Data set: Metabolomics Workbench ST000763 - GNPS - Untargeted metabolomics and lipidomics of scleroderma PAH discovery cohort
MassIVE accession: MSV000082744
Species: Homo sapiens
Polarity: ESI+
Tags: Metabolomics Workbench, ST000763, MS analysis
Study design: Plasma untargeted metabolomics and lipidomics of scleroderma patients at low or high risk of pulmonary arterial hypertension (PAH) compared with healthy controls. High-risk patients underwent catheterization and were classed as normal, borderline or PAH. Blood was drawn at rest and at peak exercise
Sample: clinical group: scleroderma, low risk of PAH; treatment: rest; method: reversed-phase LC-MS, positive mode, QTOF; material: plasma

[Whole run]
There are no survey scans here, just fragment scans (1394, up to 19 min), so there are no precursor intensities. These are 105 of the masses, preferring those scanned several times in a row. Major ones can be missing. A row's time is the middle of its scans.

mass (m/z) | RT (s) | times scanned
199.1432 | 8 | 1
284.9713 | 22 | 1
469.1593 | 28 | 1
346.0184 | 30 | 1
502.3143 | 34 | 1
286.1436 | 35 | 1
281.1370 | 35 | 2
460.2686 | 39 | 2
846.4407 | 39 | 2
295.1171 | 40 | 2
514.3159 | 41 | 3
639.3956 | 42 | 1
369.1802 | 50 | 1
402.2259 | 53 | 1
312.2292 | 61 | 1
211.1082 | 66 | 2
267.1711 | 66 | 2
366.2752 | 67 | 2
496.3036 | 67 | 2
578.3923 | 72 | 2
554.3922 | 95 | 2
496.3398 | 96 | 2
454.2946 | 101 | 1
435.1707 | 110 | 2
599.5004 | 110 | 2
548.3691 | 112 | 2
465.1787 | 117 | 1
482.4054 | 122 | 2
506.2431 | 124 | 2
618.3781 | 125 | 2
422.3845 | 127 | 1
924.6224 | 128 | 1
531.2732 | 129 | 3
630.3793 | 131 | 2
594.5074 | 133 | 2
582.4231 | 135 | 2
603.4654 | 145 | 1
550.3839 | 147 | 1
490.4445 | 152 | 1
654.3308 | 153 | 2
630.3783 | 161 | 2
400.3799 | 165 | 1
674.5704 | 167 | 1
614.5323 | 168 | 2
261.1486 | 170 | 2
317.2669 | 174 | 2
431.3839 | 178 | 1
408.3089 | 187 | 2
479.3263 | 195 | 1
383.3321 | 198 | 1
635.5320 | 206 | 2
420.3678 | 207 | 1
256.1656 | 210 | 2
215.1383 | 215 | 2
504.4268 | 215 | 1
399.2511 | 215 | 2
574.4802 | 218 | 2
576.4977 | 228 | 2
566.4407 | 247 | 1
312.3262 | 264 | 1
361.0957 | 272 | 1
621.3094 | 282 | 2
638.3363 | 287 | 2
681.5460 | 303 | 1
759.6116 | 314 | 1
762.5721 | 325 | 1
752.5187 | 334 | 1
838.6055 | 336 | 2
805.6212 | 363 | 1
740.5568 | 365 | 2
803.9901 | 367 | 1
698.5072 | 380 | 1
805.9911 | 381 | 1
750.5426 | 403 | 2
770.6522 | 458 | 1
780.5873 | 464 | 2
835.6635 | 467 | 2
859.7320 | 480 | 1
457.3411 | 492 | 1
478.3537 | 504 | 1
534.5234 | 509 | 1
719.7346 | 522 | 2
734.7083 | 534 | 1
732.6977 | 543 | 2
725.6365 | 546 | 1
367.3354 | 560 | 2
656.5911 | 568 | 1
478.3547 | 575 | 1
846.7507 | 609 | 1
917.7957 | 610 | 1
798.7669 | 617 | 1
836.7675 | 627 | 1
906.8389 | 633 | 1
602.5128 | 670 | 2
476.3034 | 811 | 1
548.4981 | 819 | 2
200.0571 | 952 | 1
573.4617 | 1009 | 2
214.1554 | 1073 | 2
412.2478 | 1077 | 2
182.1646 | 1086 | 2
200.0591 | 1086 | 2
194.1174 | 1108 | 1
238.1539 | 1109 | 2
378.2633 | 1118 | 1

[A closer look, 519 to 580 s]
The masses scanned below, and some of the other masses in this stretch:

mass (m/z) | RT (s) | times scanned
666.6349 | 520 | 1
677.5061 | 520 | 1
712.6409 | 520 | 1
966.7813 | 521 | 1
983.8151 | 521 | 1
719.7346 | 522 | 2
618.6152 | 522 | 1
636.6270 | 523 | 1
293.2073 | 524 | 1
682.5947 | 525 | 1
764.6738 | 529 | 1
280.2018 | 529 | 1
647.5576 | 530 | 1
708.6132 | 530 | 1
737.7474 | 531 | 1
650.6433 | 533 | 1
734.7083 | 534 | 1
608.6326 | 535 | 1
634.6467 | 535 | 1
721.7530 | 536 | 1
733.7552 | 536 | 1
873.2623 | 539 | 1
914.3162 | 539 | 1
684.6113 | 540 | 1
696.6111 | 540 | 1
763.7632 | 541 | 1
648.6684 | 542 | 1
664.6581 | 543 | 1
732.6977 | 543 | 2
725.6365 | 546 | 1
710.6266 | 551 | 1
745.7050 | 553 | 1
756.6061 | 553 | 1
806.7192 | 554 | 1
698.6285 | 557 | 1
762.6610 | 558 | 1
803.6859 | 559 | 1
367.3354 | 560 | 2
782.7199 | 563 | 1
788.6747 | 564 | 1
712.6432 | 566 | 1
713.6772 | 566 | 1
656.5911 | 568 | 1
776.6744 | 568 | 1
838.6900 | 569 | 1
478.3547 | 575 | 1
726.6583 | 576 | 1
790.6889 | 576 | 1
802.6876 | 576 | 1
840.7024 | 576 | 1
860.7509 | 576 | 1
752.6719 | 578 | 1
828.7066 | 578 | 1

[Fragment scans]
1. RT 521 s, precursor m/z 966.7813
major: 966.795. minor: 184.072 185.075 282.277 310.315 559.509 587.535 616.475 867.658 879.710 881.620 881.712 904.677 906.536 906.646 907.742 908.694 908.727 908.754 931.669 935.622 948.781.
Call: Ion formula probably C57H109NO8P+. Another ion of the same compound would help confirm this.

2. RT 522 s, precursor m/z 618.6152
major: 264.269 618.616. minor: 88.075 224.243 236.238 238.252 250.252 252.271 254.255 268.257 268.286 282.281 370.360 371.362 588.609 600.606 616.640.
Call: Composition C41H80NO2+; not identified further. Class: Sphingolipids.

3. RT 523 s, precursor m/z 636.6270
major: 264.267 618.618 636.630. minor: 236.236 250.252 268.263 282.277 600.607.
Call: C41H82NO3+; most likely C41H81NO3 as [M+H]+. No structure assigned. Class: Sphingolipids.

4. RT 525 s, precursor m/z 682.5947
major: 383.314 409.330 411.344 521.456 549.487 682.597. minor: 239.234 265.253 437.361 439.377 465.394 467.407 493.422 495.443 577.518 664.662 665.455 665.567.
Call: Level 3: TG 38:1 | C41H76O6 | [M+NH4]+.

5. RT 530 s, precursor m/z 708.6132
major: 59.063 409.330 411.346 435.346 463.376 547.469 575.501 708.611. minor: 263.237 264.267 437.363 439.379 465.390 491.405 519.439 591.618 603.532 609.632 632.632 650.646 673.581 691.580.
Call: triacylglycerol; TG 40:2; C43H78O6; [M+NH4]+.

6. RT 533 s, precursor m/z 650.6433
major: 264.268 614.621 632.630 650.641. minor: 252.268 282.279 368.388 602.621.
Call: [M+H]+ of Cer 18:1;O2/24:0, C42H83NO3 (rule-based lipid annotation).

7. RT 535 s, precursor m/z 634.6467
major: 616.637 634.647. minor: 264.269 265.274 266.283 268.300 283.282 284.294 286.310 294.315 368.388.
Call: Composition C42H84NO2+; not identified further.

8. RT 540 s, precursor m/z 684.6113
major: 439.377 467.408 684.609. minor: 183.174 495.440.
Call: Level 3: TG 38:0 | C41H78O6 | [M+NH4]+.

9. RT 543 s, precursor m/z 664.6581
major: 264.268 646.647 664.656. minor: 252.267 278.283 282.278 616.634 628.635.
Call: Lipid: Cer 18:1;O2/25:0 (C43H85NO3, [M+H]+).

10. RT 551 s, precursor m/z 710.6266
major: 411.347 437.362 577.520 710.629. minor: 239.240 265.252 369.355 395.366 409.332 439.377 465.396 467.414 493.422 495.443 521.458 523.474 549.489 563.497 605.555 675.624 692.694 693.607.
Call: [M+NH4]+ of TG 40:1, C43H80O6 (rule-based lipid annotation).

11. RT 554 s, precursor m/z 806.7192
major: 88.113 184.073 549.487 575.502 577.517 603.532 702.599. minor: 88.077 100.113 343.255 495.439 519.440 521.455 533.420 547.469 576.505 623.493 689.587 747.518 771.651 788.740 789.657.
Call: Composition C50H96NO6+; not identified further. Class: Glycerolipids.

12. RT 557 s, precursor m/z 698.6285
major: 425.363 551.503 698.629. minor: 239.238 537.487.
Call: Lipid: TG 39:0 (C42H80O6, [M+NH4]+).

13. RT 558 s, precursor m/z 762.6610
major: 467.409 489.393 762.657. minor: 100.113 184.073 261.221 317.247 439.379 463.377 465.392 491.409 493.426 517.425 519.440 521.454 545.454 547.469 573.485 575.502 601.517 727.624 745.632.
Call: Composition C47H88NO6+; not identified further. Class: Glycerolipids.

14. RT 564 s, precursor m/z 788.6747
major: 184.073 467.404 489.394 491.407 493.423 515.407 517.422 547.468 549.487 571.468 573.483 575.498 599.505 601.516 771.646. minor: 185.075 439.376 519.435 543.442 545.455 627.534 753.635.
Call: Level 3: TG 46:4 | C49H86O6 | [M+NH4]+.

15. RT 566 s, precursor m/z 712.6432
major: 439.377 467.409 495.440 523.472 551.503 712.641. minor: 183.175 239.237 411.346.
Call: [M+NH4]+ of TG 40:0, C43H82O6 (rule-based lipid annotation).

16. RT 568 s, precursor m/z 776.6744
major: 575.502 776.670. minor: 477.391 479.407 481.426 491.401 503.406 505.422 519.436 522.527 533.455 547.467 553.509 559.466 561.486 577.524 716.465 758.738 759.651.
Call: Lipid: TG 45:3 (C48H86O6, [M+NH4]+).

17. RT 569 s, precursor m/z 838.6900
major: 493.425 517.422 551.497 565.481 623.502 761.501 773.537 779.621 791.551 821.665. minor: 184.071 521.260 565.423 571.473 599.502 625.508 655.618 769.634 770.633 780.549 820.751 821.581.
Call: Lipid: TG 50:7 (C53H88O6, [M+NH4]+). Sum composition; the individual chains are not resolved.

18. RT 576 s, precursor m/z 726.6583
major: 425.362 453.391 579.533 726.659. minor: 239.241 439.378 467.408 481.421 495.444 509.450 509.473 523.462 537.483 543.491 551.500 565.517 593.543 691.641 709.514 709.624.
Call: [M+NH4]+ of TG 41:0, C44H84O6 (rule-based lipid annotation).

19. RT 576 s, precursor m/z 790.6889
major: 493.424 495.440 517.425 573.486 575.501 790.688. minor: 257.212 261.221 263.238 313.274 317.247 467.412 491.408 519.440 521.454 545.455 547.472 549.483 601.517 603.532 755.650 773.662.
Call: [M+NH4]+ of TG 46:3, C49H88O6 (rule-based lipid annotation). Sum composition; the individual chains are not resolved.

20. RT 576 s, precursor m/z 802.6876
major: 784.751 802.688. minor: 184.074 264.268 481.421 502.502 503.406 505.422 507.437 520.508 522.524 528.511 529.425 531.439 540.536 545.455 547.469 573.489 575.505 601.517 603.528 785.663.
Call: Lipid: TG 47:4 (C50H88O6, [M+NH4]+).

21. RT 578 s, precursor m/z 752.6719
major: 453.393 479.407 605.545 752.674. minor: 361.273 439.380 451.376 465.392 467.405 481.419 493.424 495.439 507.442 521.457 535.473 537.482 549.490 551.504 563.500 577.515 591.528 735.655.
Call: triacylglycerol; TG 43:1; C46H86O6; [M+NH4]+.

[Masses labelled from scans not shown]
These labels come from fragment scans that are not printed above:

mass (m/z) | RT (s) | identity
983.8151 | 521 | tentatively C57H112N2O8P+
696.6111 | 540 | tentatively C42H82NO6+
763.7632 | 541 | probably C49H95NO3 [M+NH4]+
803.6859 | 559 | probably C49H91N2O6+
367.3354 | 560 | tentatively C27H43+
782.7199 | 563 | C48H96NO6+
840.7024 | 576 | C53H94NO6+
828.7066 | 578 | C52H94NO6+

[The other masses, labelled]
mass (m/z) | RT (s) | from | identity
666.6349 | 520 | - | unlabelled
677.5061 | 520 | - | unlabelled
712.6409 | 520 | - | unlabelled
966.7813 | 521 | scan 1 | tentatively C57H109NO8P+
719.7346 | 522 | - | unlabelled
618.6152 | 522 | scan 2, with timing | probably [M+H-H2O]+ of the molecule that gives 636.6270 (C41H81NO3)
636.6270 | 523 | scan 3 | probably C41H81NO3 [M+H]+
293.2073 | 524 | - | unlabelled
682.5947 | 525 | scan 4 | TG 38:1, C41H76O6 [M+NH4]+
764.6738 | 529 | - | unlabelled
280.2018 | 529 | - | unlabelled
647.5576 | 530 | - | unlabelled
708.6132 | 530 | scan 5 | TG 40:2, C43H78O6 [M+NH4]+
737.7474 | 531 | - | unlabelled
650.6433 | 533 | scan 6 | Cer 18:1;O2/24:0, C42H83NO3 [M+H]+
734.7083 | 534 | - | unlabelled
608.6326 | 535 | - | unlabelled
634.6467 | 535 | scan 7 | C42H84NO2+
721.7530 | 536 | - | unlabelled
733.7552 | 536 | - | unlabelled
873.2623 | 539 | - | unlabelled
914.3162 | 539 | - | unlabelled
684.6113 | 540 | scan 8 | TG 38:0, C41H78O6 [M+NH4]+
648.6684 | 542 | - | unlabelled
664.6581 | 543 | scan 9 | Cer 18:1;O2/25:0, C43H85NO3 [M+H]+
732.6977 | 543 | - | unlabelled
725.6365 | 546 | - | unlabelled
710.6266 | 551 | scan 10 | TG 40:1, C43H80O6 [M+NH4]+
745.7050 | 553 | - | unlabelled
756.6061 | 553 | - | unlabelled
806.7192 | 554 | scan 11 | C50H96NO6+
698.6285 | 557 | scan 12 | TG 39:0, C42H80O6 [M+NH4]+
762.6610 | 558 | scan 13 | C47H88NO6+
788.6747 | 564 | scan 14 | TG 46:4, C49H86O6 [M+NH4]+
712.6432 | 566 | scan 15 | TG 40:0, C43H82O6 [M+NH4]+
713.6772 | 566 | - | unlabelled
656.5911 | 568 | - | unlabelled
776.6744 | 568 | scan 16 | TG 45:3, C48H86O6 [M+NH4]+
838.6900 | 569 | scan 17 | TG 50:7, C53H88O6 [M+NH4]+
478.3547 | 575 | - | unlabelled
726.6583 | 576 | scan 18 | TG 41:0, C44H84O6 [M+NH4]+
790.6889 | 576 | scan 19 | TG 46:3, C49H88O6 [M+NH4]+
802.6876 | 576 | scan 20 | TG 47:4, C50H88O6 [M+NH4]+
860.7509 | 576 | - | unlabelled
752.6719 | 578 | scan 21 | TG 43:1, C46H86O6 [M+NH4]+

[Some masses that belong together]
- At 523 s, 2 masses probably come from one molecule, C41H81NO3: 636.6270 [M+H]+ and 618.6152 [M+H-H2O]+.